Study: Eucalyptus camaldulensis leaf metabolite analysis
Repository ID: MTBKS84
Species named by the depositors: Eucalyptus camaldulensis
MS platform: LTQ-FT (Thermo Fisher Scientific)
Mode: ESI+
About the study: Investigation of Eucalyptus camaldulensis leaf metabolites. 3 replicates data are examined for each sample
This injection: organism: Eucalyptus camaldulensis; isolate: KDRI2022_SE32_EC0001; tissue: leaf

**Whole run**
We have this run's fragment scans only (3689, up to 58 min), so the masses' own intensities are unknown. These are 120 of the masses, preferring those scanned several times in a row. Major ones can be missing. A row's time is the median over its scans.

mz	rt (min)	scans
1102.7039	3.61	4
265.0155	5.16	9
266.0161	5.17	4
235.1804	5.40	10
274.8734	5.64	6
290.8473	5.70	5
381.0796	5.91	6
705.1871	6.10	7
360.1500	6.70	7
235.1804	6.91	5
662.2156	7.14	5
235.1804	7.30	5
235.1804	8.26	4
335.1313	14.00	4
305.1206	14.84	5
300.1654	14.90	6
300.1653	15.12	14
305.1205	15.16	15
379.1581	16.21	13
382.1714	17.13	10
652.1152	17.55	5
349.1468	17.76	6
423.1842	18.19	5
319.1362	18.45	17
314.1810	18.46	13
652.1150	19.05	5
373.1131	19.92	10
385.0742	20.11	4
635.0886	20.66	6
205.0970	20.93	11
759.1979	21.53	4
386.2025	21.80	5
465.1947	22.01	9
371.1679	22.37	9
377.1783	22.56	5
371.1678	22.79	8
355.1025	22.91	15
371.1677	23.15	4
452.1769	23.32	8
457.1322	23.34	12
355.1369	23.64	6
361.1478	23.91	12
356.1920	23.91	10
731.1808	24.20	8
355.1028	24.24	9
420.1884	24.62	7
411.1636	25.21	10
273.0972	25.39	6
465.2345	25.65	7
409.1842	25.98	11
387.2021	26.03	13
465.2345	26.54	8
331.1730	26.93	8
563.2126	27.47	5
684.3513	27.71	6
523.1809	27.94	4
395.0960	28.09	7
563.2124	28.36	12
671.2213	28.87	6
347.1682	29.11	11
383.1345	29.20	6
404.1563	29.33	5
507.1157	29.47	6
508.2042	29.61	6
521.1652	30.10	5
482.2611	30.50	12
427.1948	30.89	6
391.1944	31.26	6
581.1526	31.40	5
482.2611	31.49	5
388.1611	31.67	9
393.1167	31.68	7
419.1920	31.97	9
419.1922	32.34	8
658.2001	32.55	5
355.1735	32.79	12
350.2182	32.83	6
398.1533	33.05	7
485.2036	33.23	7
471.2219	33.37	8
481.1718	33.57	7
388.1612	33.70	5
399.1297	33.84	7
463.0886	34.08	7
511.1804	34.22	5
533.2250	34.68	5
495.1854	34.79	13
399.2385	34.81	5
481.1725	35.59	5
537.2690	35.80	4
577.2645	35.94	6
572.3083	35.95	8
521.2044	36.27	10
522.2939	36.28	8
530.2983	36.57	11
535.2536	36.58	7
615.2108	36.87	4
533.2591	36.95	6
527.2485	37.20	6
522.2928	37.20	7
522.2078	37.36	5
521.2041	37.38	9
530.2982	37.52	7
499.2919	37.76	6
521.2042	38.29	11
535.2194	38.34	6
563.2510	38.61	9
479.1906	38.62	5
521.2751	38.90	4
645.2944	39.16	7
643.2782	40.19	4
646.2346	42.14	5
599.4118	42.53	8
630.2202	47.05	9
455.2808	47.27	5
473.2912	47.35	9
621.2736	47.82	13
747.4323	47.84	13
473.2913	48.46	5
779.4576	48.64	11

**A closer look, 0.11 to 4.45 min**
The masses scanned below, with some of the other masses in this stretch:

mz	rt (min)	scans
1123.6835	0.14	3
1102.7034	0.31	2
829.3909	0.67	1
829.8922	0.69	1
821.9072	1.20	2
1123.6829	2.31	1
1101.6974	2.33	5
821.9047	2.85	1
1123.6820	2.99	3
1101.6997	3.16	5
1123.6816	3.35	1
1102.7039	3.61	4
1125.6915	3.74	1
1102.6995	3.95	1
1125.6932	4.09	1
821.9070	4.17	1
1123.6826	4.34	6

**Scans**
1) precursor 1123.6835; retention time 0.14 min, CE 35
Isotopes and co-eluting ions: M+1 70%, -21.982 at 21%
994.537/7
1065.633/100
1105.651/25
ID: [M+Na]+ of C60H92N8O11; a weak lead is Aureobasidin A, CCC(C)C1NC(=O)C2CCCN2C(=O)C(Cc2ccccc2)N(C)C(=O)C(Cc2ccccc2)NC(=O)C(C(C)C)N(C)C(=O)C(C(C)CC)OC(=O)C(C(C)(C)O)N(C)C(=O)C(CC(C)C)NC(=O)C(C(C)C)N(C)C1=O or something close to it. This ion alone may not settle the call.

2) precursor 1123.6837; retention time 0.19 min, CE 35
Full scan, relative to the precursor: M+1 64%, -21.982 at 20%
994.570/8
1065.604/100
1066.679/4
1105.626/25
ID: [M+Na]+ of C60H92N8O11; a weak lead is Aureobasidin A, CCC(C)C1NC(=O)C2CCCN2C(=O)C(Cc2ccccc2)N(C)C(=O)C(Cc2ccccc2)NC(=O)C(C(C)C)N(C)C(=O)C(C(C)CC)OC(=O)C(C(C)(C)O)N(C)C(=O)C(CC(C)C)NC(=O)C(C(C)C)N(C)C1=O or something close to it. This ion alone may not settle the call.
Peak formulas, by exact mass: 1065.604: C56H82N8NaO11+

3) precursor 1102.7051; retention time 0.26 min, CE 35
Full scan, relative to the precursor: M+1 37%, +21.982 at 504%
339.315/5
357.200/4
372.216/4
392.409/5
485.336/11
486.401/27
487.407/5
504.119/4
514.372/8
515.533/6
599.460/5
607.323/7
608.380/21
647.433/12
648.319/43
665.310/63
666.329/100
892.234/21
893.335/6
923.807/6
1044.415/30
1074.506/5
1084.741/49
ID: [M+H]+ of C60H92N8O11; a weak lead is Aureobasidin A, CCC(C)C1NC(=O)C2CCCN2C(=O)C(Cc2ccccc2)N(C)C(=O)C(Cc2ccccc2)NC(=O)C(C(C)C)N(C)C(=O)C(C(C)CC)OC(=O)C(C(C)(C)O)N(C)C(=O)C(CC(C)C)NC(=O)C(C(C)C)N(C)C1=O or something close to it. The selected precursor is its M+1 isotope peak.

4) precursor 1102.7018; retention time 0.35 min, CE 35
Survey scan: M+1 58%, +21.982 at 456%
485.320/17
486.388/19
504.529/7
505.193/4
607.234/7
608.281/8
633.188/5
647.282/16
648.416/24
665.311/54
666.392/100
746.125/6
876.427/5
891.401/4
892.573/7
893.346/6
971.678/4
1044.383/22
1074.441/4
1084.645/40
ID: [M+H]+ of C60H92N8O11; a weak lead is Aureobasidin A, CCC(C)C1NC(=O)C2CCCN2C(=O)C(Cc2ccccc2)N(C)C(=O)C(Cc2ccccc2)NC(=O)C(C(C)C)N(C)C(=O)C(C(C)CC)OC(=O)C(C(C)(C)O)N(C)C(=O)C(CC(C)C)NC(=O)C(C(C)C)N(C)C1=O or something close to it. The selected precursor is its M+1 isotope peak.

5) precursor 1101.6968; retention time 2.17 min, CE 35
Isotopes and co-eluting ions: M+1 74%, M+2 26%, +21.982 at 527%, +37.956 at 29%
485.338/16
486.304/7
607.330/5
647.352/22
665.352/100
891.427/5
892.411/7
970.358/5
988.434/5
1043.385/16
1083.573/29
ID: [M+H]+ of C60H92N8O11; a weak lead is Aureobasidin A, CCC(C)C1NC(=O)C2CCCN2C(=O)C(Cc2ccccc2)N(C)C(=O)C(Cc2ccccc2)NC(=O)C(C(C)C)N(C)C(=O)C(C(C)CC)OC(=O)C(C(C)(C)O)N(C)C(=O)C(CC(C)C)NC(=O)C(C(C)C)N(C)C1=O or something close to it. A better scan would help confirm this.

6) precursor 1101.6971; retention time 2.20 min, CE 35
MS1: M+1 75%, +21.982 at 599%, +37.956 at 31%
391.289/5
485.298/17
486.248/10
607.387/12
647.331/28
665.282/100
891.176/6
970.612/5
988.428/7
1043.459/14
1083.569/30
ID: [M+H]+ of C60H92N8O11; a weak lead is Aureobasidin A, CCC(C)C1NC(=O)C2CCCN2C(=O)C(Cc2ccccc2)N(C)C(=O)C(Cc2ccccc2)NC(=O)C(C(C)C)N(C)C(=O)C(C(C)CC)OC(=O)C(C(C)(C)O)N(C)C(=O)C(CC(C)C)NC(=O)C(C(C)C)N(C)C1=O or something close to it. A better scan would help confirm this.
Peak formulas, by exact mass: 665.282: C34H41N4O10+

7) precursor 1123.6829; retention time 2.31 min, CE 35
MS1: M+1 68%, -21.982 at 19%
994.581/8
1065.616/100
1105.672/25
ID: Likely Aureobasidin A, CCC(C)C1NC(=O)C2CCCN2C(=O)C(Cc2ccccc2)N(C)C(=O)C(Cc2ccccc2)NC(=O)C(C(C)C)N(C)C(=O)C(C(C)CC)OC(=O)C(C(C)(C)O)N(C)C(=O)C(CC(C)C)NC(=O)C(C(C)C)N(C)C1=O or a close isomer (C60H92N8O11, [M+Na]+). This ion alone may not settle the call.
Peak formulas, by exact mass: 1105.672: C60H90N8NaO10+

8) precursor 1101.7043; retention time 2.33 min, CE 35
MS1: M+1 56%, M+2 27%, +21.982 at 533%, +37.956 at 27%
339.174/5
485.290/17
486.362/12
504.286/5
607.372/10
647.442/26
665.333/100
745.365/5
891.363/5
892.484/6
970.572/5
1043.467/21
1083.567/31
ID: [M+H]+ of C60H92N8O11; a weak lead is Aureobasidin A, CCC(C)C1NC(=O)C2CCCN2C(=O)C(Cc2ccccc2)N(C)C(=O)C(Cc2ccccc2)NC(=O)C(C(C)C)N(C)C(=O)C(C(C)CC)OC(=O)C(C(C)(C)O)N(C)C(=O)C(CC(C)C)NC(=O)C(C(C)C)N(C)C1=O or something close to it. A better scan would help confirm this.
Peak formulas, by exact mass: 892.484: C46H66N7O11+

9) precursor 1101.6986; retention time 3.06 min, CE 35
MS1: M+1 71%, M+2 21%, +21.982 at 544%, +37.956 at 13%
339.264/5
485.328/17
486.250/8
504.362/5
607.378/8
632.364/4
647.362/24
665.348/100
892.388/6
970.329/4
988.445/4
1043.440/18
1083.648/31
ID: [M+H]+ of C60H92N8O11; a weak lead is Aureobasidin A, CCC(C)C1NC(=O)C2CCCN2C(=O)C(Cc2ccccc2)N(C)C(=O)C(Cc2ccccc2)NC(=O)C(C(C)C)N(C)C(=O)C(C(C)CC)OC(=O)C(C(C)(C)O)N(C)C(=O)C(CC(C)C)NC(=O)C(C(C)C)N(C)C1=O or something close to it.

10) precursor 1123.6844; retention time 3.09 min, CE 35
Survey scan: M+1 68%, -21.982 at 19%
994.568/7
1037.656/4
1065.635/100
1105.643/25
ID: Best ion formula, uncertain: C60H92N8NaO11+.

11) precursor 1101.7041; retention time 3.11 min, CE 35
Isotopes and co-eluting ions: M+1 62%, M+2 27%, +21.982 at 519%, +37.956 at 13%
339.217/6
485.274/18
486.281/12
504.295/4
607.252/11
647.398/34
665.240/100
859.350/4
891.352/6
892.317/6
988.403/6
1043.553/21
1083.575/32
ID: [M+H]+ of C60H92N8O11; a weak lead is Aureobasidin A, CCC(C)C1NC(=O)C2CCCN2C(=O)C(Cc2ccccc2)N(C)C(=O)C(Cc2ccccc2)NC(=O)C(C(C)C)N(C)C(=O)C(C(C)CC)OC(=O)C(C(C)(C)O)N(C)C(=O)C(CC(C)C)NC(=O)C(C(C)C)N(C)C1=O or something close to it. A better scan would help confirm this.
Peak formulas, by exact mass: 665.240: C33H37N4O11+

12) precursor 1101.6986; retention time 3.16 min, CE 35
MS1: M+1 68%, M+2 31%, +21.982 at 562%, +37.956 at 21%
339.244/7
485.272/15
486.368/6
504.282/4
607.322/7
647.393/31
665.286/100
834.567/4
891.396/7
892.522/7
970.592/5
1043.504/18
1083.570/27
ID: [M+H]+ of C60H92N8O11; a weak lead is Aureobasidin A, CCC(C)C1NC(=O)C2CCCN2C(=O)C(Cc2ccccc2)N(C)C(=O)C(Cc2ccccc2)NC(=O)C(C(C)C)N(C)C(=O)C(C(C)CC)OC(=O)C(C(C)(C)O)N(C)C(=O)C(CC(C)C)NC(=O)C(C(C)C)N(C)C1=O or something close to it.
Peak formulas, by exact mass: 892.522: C47H70N7O10+

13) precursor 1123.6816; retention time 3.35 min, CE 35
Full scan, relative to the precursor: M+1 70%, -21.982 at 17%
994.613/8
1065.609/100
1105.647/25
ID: [M+Na]+ of C60H92N8O11; a weak lead is Aureobasidin A, CCC(C)C1NC(=O)C2CCCN2C(=O)C(Cc2ccccc2)N(C)C(=O)C(Cc2ccccc2)NC(=O)C(C(C)C)N(C)C(=O)C(C(C)CC)OC(=O)C(C(C)(C)O)N(C)C(=O)C(CC(C)C)NC(=O)C(C(C)C)N(C)C1=O or something close to it. This ion alone may not settle the call.

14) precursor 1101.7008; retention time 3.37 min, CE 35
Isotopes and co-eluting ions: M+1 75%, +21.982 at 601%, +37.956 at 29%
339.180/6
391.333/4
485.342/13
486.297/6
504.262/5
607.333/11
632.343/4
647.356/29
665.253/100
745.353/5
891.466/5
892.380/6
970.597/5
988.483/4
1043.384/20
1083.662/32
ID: [M+H]+ of C60H92N8O11; a weak lead is Aureobasidin A, CCC(C)C1NC(=O)C2CCCN2C(=O)C(Cc2ccccc2)N(C)C(=O)C(Cc2ccccc2)NC(=O)C(C(C)C)N(C)C(=O)C(C(C)CC)OC(=O)C(C(C)(C)O)N(C)C(=O)C(CC(C)C)NC(=O)C(C(C)C)N(C)C1=O or something close to it.
Peak formulas, by exact mass: 891.466: C45H63N8O11+; 665.253: C32H37N6O10+

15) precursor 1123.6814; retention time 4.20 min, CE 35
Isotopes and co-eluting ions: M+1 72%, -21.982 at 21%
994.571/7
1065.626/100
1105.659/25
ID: [M+Na]+ of C60H92N8O11; a weak lead is Aureobasidin A, CCC(C)C1NC(=O)C2CCCN2C(=O)C(Cc2ccccc2)N(C)C(=O)C(Cc2ccccc2)NC(=O)C(C(C)C)N(C)C(=O)C(C(C)CC)OC(=O)C(C(C)(C)O)N(C)C(=O)C(CC(C)C)NC(=O)C(C(C)C)N(C)C1=O or something close to it. This ion alone may not settle the call.
Peak formulas, by exact mass: 1105.659: C60H90N8NaO10+

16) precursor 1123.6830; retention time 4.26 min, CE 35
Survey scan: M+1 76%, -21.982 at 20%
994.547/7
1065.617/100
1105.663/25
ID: [M+Na]+ of C60H92N8O11; a weak lead is Aureobasidin A, CCC(C)C1NC(=O)C2CCCN2C(=O)C(Cc2ccccc2)N(C)C(=O)C(Cc2ccccc2)NC(=O)C(C(C)C)N(C)C(=O)C(C(C)CC)OC(=O)C(C(C)(C)O)N(C)C(=O)C(CC(C)C)NC(=O)C(C(C)C)N(C)C1=O or something close to it. This ion alone may not settle the call.
Peak formulas, by exact mass: 1105.663: C60H90N8NaO10+; 1065.617: C58H86N6NaO11+; 994.547: C54H77N5NaO11+

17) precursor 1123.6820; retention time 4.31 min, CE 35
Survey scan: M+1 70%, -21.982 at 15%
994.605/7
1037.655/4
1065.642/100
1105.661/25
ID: Best ion formula, uncertain: C60H92N8NaO11+. This ion alone may not settle the call.

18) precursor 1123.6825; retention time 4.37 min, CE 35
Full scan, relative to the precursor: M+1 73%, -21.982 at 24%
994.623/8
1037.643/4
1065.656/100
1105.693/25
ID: [M+Na]+ of C60H92N8O11; a weak lead is Aureobasidin A, CCC(C)C1NC(=O)C2CCCN2C(=O)C(Cc2ccccc2)N(C)C(=O)C(Cc2ccccc2)NC(=O)C(C(C)C)N(C)C(=O)C(C(C)CC)OC(=O)C(C(C)(C)O)N(C)C(=O)C(CC(C)C)NC(=O)C(C(C)C)N(C)C1=O or something close to it. This ion alone may not settle the call.

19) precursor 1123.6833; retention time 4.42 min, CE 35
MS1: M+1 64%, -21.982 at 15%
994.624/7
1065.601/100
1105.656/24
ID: [M+Na]+ of C60H92N8O11; a weak lead is Aureobasidin A, CCC(C)C1NC(=O)C2CCCN2C(=O)C(Cc2ccccc2)N(C)C(=O)C(Cc2ccccc2)NC(=O)C(C(C)C)N(C)C(=O)C(C(C)CC)OC(=O)C(C(C)(C)O)N(C)C(=O)C(CC(C)C)NC(=O)C(C(C)C)N(C)C1=O or something close to it. This ion alone may not settle the call.
Peak formulas, by exact mass: 1065.601: C56H82N8NaO11+

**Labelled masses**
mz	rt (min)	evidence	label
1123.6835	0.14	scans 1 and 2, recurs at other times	tentatively Aureobasidin A or an isomer, C60H92N8O11 [M+Na]+ (perhaps background, or a peak's tail)
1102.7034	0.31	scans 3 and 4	perhaps an isotope peak of C60H93N8O11+
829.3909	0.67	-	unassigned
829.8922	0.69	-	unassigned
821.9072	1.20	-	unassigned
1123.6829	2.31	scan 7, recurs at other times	likely Aureobasidin A or an isomer, C60H92N8O11 [M+Na]+ (perhaps background, or a peak's tail)
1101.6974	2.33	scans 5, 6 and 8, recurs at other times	tentatively Aureobasidin A or an isomer, C60H92N8O11 [M+H]+ (perhaps background, or a peak's tail)
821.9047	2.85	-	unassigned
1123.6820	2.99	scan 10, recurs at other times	tentatively C60H92N8NaO11+ (perhaps background, or a peak's tail)
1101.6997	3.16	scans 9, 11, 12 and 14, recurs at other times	tentatively Aureobasidin A or an isomer, C60H92N8O11 [M+H]+ (perhaps background, or a peak's tail)
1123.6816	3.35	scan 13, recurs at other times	tentatively Aureobasidin A or an isomer, C60H92N8O11 [M+Na]+ (perhaps background, or a peak's tail)
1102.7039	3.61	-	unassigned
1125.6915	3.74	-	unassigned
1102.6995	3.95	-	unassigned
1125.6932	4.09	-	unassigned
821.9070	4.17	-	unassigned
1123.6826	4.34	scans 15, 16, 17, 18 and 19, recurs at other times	tentatively Aureobasidin A or an isomer, C60H92N8O11 [M+Na]+ (perhaps background, or a peak's tail)